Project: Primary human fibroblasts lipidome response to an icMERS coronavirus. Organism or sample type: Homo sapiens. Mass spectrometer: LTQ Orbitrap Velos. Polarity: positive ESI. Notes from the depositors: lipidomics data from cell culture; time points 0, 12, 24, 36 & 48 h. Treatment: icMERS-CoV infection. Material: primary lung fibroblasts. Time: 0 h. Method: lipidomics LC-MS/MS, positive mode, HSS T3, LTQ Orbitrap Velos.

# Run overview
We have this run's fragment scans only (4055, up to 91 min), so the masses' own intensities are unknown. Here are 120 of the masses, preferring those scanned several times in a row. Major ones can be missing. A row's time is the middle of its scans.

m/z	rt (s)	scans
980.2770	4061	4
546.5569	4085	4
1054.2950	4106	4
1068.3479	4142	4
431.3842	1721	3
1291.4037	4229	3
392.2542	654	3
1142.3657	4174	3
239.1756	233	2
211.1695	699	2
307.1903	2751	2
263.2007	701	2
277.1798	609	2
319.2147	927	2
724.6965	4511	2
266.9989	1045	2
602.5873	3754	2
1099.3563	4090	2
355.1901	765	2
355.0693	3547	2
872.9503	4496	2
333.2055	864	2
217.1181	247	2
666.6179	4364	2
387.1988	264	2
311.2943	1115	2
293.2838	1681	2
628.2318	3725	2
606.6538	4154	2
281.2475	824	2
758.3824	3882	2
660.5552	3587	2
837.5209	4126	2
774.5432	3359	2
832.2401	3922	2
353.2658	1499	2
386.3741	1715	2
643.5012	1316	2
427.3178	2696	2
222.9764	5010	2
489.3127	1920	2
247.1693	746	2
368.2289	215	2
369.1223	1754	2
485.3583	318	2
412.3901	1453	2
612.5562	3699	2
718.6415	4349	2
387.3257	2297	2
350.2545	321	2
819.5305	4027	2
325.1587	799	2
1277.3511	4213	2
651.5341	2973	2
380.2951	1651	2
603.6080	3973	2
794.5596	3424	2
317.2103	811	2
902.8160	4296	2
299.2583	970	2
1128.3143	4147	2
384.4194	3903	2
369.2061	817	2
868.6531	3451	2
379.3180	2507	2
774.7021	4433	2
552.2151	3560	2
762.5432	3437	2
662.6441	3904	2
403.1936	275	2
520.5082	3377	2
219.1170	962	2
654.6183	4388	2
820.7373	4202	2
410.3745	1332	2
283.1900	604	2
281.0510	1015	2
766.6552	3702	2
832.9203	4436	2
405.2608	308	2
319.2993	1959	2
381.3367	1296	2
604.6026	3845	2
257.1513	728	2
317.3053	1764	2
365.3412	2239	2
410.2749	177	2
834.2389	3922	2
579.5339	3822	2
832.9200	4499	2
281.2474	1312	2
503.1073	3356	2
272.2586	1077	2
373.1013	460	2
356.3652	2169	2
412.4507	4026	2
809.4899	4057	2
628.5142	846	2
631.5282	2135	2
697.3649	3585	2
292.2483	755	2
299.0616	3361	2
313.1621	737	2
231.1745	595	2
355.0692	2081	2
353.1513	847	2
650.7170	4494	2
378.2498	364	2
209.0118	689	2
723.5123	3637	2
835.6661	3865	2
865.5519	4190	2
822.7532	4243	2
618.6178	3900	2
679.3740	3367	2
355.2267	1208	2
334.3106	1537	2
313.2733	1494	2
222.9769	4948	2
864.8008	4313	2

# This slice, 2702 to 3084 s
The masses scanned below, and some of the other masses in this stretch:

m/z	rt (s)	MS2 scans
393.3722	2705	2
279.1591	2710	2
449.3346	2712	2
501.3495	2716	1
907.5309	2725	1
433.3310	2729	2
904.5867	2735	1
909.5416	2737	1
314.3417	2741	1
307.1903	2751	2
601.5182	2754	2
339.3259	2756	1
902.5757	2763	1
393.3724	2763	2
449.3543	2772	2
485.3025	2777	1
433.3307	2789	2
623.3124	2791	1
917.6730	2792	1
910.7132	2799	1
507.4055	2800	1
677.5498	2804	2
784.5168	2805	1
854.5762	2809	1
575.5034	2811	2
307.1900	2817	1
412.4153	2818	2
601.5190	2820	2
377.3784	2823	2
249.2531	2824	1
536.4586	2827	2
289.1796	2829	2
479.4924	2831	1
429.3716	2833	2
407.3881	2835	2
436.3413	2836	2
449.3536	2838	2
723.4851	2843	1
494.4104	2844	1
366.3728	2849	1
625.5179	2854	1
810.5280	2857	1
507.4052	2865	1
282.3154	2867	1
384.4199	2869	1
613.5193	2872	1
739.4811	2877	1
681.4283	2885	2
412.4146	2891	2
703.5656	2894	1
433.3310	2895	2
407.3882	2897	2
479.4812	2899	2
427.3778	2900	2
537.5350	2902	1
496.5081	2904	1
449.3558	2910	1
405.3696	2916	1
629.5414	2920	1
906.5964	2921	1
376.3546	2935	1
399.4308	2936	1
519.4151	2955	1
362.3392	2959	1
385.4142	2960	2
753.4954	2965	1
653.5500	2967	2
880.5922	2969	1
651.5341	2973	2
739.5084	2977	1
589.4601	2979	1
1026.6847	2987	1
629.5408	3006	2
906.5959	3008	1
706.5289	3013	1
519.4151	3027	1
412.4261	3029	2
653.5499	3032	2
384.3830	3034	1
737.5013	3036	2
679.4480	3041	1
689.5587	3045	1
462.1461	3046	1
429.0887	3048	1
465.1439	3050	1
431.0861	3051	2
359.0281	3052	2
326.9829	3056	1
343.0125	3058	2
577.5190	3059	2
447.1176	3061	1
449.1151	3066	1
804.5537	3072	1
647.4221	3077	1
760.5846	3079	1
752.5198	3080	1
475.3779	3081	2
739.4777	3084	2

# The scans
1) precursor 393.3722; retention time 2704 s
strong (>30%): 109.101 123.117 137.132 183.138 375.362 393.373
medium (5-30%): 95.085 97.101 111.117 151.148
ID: Tentative composition C26H49O2+. Estimated probability 0.82.
Peaks:
- 393.373 precursor
- 375.362 C26H47O+
- 183.138 C11H19O2+
- 151.148 C11H19+
- 137.132 C10H17+
- 123.117 C9H15+
- 111.117 C8H15+
- 109.101 C8H13+
- 97.101 C7H13+
- 95.085 C7H11+

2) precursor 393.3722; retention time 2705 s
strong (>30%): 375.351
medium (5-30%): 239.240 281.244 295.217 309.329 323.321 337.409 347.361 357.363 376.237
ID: Tentative composition C26H49O2+. This scan alone may not settle the call. Much of the strong signal is not assigned to this ion.

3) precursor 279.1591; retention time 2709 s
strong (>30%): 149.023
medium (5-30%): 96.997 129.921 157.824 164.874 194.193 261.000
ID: Ion C16H23O4+, likely [M+H]+ of C16H22O4; structure open. Estimated probability 0.94. Likely class: Benzene and substituted derivatives.
Peaks:
- 149.023 C8H5O3+

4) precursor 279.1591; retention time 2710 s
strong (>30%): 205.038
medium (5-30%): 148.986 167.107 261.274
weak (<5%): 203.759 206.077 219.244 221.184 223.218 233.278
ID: Tentative composition C16H23O4+. Much of the strong signal is not assigned to this ion.

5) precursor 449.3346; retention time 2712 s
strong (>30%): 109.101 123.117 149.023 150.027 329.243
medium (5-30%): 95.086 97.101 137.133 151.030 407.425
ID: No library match. Formula: undetermined. Fragments with one fitting formula: 137.133 C10H17+, 123.117 C9H15+, 109.101 C8H13+, 97.101 C7H13+, 95.086 C7H11+.

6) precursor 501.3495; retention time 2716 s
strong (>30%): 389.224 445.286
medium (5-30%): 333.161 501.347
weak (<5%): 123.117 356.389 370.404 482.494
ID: Ion C31H50O3P+, likely [M+H]+ of C31H49O3P; structure open. Estimated probability 0.97. Likely class: Benzene and substituted derivatives.
Peaks:
- 501.347 precursor
- 445.286 C27H42O3P+
- 389.224 C23H34O3P+
- 333.161 C19H26O3P+

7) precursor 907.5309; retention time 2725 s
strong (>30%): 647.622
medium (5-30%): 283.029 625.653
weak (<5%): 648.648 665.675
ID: Composition C47H81NaO13P+; not identified further. This scan alone may not settle the call. Much of the strong signal is not assigned to this ion.

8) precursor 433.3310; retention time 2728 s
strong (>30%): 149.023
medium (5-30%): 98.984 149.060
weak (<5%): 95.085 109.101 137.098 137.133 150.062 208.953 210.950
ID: Tentative composition C27H45O4+. Estimated probability 0.58.
Peaks:
- 149.060 C9H9O2+
- 149.023 C8H5O3+
Possible structures for C27H44O4 [M+H]+ (probability):
- 2-O-decyl 1-O-nonyl benzene-1,2-dicarboxylate, CCCCCCCCCCOC(=O)c1ccccc1C(=O)OCCCCCCCCC, p=0.16
- something else, p=0.84

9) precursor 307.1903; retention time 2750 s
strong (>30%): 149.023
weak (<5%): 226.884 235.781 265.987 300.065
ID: Tentatively Dipentyl phthalate, CCCCCOC(=O)c1ccccc1C(=O)OCCCCC or a related isomer (C18H26O4, [M+H]+). Estimated probability 0.52. Likely class: Benzene and substituted derivatives.
Peaks:
- 149.023 C8H5O3+
Possible structures for C18H26O4 [M+H]+ (probability):
- Dipentyl phthalate, CCCCCOC(=O)c1ccccc1C(=O)OCCCCC, p=0.39
- 2-{[(6-ethyloctyl)oxy]carbonyl}benzoic acid, CCC(CC)CCCCCOC(=O)c1ccccc1C(=O)O, p=0.05
- Monoisodecyl phthalate, CC(C)CCCCCCCOC(=O)c1ccccc1C(=O)O, p=0.04
- something else, p=0.52

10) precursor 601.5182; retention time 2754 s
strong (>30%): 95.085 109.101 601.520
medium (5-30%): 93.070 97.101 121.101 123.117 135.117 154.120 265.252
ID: Ion C39H69O4+, likely [M+H-H2O]+ of C39H70O5; structure open. Estimated probability 0.78.
Peaks:
- 601.520 precursor
- 265.252 C18H33O+
- 135.117 C10H15+
- 123.117 C9H15+
- 121.101 C9H13+
- 109.101 C8H13+
- 97.101 C7H13+
- 95.085 C7H11+
- 93.070 C7H9+

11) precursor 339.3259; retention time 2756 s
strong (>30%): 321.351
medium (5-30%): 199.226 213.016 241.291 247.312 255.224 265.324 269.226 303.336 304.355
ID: Tentative composition C22H43O2+. This scan alone may not settle the call. Much of the strong signal is not assigned to this ion.

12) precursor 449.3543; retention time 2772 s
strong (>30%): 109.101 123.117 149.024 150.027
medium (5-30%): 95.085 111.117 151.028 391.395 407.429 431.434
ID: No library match. Formula: undetermined. Fragments with one fitting formula: 123.117 C9H15+, 111.117 C8H15+, 109.101 C8H13+, 95.085 C7H11+.

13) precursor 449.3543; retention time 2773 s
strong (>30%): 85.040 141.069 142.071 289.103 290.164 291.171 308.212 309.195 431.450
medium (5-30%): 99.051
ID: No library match. Formula: undetermined. Fragments with one fitting formula: 141.069 C11H9+, 85.040 C3H5N2O+.

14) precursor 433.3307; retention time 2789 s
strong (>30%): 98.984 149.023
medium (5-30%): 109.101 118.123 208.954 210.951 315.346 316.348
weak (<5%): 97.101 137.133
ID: Tentative composition C27H45O4+. Estimated probability 0.58.
Peaks:
- 149.023 C8H5O3+
- 137.133 C10H17+
- 109.101 C8H13+
Possible structures for C27H44O4 [M+H]+ (probability):
- 2-O-decyl 1-O-nonyl benzene-1,2-dicarboxylate, CCCCCCCCCCOC(=O)c1ccccc1C(=O)OCCCCCCCCC, p=0.16
- something else, p=0.84

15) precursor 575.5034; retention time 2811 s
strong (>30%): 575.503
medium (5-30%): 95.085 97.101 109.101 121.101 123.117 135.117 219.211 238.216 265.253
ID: Tentative composition C37H67O4+. Estimated probability 0.80.
Peaks:
- 575.503 precursor
- 265.253 C18H33O+
- 219.211 C16H27+
- 135.117 C10H15+
- 123.117 C9H15+
- 121.101 C9H13+
- 109.101 C8H13+
- 97.101 C7H13+
- 95.085 C7H11+

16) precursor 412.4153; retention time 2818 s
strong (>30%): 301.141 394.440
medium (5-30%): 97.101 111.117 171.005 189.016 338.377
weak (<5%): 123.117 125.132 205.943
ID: Tentative composition C26H54NO2+. This scan alone may not settle the call. Much of the strong signal is not assigned to this ion.

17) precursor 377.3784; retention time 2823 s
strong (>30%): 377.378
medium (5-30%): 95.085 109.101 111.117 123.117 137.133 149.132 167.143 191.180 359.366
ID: Tentative composition C26H49O+. This scan alone may not settle the call. Estimated probability 0.76.
Peaks:
- 377.378 precursor
- 359.366 C26H47+
- 191.180 C14H23+
- 167.143 C11H19O+
- 149.132 C11H17+
- 137.133 C10H17+
- 123.117 C9H15+
- 111.117 C8H15+
- 109.101 C8H13+
- 95.085 C7H11+

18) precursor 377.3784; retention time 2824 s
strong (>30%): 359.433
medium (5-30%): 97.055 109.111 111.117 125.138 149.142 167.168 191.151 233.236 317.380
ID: Tentative composition C26H49O+. This scan alone may not settle the call. Much of the strong signal is not assigned to this ion.

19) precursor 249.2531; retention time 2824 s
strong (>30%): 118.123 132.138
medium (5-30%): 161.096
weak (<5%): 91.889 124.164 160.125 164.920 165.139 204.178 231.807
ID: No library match. Formula: undetermined. Fragments with one fitting formula: 132.138 C7H18NO+, 118.123 C6H16NO+.

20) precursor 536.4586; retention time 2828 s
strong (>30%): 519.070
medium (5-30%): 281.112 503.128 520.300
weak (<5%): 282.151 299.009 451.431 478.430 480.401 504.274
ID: Likely siloxane background ion. This scan alone may not settle the call. Estimated probability 0.93.

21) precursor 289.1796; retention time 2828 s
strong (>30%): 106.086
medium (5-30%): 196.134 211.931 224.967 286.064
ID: Tentative composition C18H25O3+. Another ion of the same compound would help confirm this.

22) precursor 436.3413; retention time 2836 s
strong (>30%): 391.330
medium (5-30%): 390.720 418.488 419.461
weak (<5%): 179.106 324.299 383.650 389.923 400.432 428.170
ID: Tentative composition C26H46NO4+. This scan alone may not settle the call. Much of the strong signal is not assigned to this ion.

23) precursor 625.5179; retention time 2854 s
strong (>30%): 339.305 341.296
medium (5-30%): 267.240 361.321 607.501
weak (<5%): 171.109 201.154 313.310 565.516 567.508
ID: Composition C41H69O4+; not identified further. This scan alone may not settle the call. Much of the strong signal is not assigned to this ion.

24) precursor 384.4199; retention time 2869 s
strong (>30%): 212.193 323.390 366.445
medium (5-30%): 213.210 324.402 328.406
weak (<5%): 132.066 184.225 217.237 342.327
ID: Tentative composition C25H54NO+. This scan alone may not settle the call. Much of the strong signal is not assigned to this ion.

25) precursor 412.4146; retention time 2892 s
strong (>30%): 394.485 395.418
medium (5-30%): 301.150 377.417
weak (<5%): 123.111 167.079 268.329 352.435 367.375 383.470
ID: Tentative composition C26H54NO2+. Much of the strong signal is not assigned to this ion.

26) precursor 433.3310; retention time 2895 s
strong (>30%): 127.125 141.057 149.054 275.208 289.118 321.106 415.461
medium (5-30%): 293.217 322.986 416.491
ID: Tentative composition C27H45O4+. This scan alone may not settle the call. Much of the strong signal is not assigned to this ion.

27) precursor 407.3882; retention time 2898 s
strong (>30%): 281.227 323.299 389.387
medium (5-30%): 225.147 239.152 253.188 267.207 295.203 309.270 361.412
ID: Composition C27H51O2+; not identified further. This scan alone may not settle the call. Much of the strong signal is not assigned to this ion.

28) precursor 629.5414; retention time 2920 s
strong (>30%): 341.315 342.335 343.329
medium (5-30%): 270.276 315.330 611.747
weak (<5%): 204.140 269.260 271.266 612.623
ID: Tentative composition C41H71O4+. The selected precursor is its M+2 isotope peak.

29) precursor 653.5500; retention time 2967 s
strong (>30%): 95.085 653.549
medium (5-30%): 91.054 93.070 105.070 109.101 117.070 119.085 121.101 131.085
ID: Composition C43H73O4+; not identified further. Estimated probability 0.98. Likely class: Glycerolipids.
Peaks:
- 653.549 precursor
- 131.085 C10H11+
- 121.101 C9H13+
- 119.085 C9H11+
- 117.070 C9H9+
- 109.101 C8H13+
- 105.070 C8H9+
- 95.085 C7H11+
- 93.070 C7H9+
- 91.054 C7H7+

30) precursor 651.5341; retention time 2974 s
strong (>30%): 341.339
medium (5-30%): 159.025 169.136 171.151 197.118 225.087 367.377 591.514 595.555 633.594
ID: Composition C43H71O4+; not identified further. This scan alone may not settle the call.

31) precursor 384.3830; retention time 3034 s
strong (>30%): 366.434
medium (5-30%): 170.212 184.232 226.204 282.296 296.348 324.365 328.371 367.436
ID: Tentative composition C24H50NO2+.

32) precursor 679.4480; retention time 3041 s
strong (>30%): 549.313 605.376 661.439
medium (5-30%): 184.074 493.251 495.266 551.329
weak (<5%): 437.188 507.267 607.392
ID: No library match. Formula candidates: C32H63N4O11+, score 0.24. Mass differences fit H2O to 661.439.

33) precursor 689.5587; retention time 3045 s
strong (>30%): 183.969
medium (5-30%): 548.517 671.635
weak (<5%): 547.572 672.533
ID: Likely inorganic or metal-containing ion. Estimated probability 0.65.

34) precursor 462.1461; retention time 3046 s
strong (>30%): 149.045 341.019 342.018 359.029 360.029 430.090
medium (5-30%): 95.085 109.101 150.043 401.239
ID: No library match. Formula: undetermined. Fragments with one fitting formula: 109.101 C8H13+, 95.085 C7H11+.

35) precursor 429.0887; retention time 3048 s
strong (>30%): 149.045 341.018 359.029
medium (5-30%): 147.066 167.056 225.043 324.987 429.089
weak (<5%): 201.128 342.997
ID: Likely siloxane background ion. Estimated probability 0.95.

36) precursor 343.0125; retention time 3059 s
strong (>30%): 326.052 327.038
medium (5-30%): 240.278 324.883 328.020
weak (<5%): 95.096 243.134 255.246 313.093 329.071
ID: Likely inorganic or metal-containing ion. This scan alone may not settle the call. Estimated probability 0.75.

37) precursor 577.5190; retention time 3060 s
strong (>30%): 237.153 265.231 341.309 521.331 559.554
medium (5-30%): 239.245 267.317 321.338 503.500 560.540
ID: Composition C37H69O4+; not identified further. This scan alone may not settle the call. Much of the strong signal is not assigned to this ion.

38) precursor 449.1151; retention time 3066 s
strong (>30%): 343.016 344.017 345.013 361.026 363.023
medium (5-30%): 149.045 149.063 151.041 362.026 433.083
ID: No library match. Formula: undetermined. Fragments with one fitting formula: 149.045 C5H9O5+.

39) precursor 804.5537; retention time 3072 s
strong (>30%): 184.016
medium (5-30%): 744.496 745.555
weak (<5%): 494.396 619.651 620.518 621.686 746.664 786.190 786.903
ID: Tentatively the lipid PC 38:7 (C46H78NO8P, [M+H]+). This scan alone may not settle the call. Estimated probability 0.69.
Peaks:
- 744.496 C43H71NO7P+
- 184.016 C7H7NO3P+

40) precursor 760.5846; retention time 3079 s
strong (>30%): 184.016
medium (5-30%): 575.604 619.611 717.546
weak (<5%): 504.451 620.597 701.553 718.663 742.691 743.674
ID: Likely the lipid PC 34:1 (C42H82NO8P, [M+H]+). This scan alone may not settle the call. Estimated probability 0.85.
Peaks:
- 184.016 C7H7NO3P+

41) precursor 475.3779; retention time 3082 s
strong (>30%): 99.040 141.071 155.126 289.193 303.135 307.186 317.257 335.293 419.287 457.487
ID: Composition C30H51O4+; not identified further. This scan alone may not settle the call. Much of the strong signal is not assigned to this ion.

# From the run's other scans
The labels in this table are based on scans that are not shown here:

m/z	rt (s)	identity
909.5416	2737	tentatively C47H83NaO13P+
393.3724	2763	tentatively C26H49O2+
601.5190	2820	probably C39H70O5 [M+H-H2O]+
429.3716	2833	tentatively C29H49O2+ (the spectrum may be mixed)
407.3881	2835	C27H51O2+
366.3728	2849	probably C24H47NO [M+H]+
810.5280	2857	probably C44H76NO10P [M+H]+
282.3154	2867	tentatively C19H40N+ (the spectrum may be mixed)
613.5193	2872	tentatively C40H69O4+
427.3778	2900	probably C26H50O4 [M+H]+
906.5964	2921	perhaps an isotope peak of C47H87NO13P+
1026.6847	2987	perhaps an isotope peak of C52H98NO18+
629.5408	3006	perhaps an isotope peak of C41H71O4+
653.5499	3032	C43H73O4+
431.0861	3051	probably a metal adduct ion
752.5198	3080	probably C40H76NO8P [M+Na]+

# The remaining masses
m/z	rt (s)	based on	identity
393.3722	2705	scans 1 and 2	tentatively C26H49O2+
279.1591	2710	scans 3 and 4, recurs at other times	probably C16H22O4 [M+H]+ (perhaps background, or a peak's tail)
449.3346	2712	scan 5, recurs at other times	unknown (perhaps background, or a peak's tail)
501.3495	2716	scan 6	probably C31H49O3P [M+H]+
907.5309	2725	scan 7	probably C47H81NaO13P+ (the spectrum may be mixed)
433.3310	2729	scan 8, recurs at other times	tentatively C27H45O4+ (perhaps background, or a peak's tail)
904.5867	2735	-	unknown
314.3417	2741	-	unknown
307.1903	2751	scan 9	tentatively Dipentyl phthalate or an isomer, C18H26O4 [M+H]+, usually a lab contaminant
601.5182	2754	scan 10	probably C39H70O5 [M+H-H2O]+
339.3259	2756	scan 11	tentatively C22H43O2+ (the spectrum may be mixed)
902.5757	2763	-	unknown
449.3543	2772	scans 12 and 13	unknown
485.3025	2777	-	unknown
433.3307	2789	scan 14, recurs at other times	tentatively C27H45O4+ (perhaps background, or a peak's tail)
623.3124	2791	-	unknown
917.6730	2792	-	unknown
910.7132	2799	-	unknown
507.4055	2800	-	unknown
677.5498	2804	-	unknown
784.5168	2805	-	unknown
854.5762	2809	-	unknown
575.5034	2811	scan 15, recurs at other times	tentatively C37H67O4+ (perhaps background, or a peak's tail)
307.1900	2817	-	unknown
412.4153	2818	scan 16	tentatively C26H54NO2+ (the spectrum may be mixed)
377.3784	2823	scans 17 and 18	tentatively C26H49O+
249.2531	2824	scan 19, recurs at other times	unknown (perhaps background, or a peak's tail)
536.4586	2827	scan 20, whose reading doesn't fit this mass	unknown
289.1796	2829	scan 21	tentatively C18H25O3+
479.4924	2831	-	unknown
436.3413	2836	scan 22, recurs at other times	tentatively C26H46NO4+ (the spectrum may be mixed) (perhaps background, or a peak's tail)
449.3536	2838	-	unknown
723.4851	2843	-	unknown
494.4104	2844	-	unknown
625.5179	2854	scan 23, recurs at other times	probably C41H69O4+ (the spectrum may be mixed) (perhaps background, or a peak's tail)
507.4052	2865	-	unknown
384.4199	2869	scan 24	tentatively C25H54NO+ (the spectrum may be mixed)
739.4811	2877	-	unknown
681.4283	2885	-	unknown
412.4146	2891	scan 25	tentatively C26H54NO2+ (the spectrum may be mixed)
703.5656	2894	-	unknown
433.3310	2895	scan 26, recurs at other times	tentatively C27H45O4+ (the spectrum may be mixed) (perhaps background, or a peak's tail)
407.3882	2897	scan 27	probably C27H51O2+ (the spectrum may be mixed)
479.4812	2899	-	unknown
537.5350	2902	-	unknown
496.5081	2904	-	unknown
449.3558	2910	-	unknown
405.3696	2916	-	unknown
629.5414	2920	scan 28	perhaps an isotope peak of C41H71O4+
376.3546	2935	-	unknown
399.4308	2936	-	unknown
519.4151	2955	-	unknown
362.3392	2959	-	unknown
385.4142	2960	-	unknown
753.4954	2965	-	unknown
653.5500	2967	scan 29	C43H73O4+
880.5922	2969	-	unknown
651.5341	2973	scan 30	probably C43H71O4+
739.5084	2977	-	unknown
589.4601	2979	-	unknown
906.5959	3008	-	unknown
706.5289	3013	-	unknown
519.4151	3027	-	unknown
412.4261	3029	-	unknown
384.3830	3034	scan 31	tentatively C24H50NO2+
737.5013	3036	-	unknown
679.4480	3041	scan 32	unknown
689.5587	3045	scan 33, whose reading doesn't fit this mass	unknown
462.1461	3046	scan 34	unknown
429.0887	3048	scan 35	probably a siloxane background ion
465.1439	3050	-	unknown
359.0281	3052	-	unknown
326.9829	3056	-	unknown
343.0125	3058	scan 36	probably an inorganic or metal-containing ion
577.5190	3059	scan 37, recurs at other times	probably C37H69O4+ (the spectrum may be mixed) (perhaps background, or a peak's tail)
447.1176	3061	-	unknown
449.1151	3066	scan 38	unknown
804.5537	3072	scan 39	tentatively PC 38:7, C46H78NO8P [M+H]+
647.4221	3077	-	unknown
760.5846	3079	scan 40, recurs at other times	likely PC 34:1, C42H82NO8P [M+H]+ (perhaps background, or a peak's tail)
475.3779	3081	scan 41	probably C30H51O4+ (the spectrum may be mixed)
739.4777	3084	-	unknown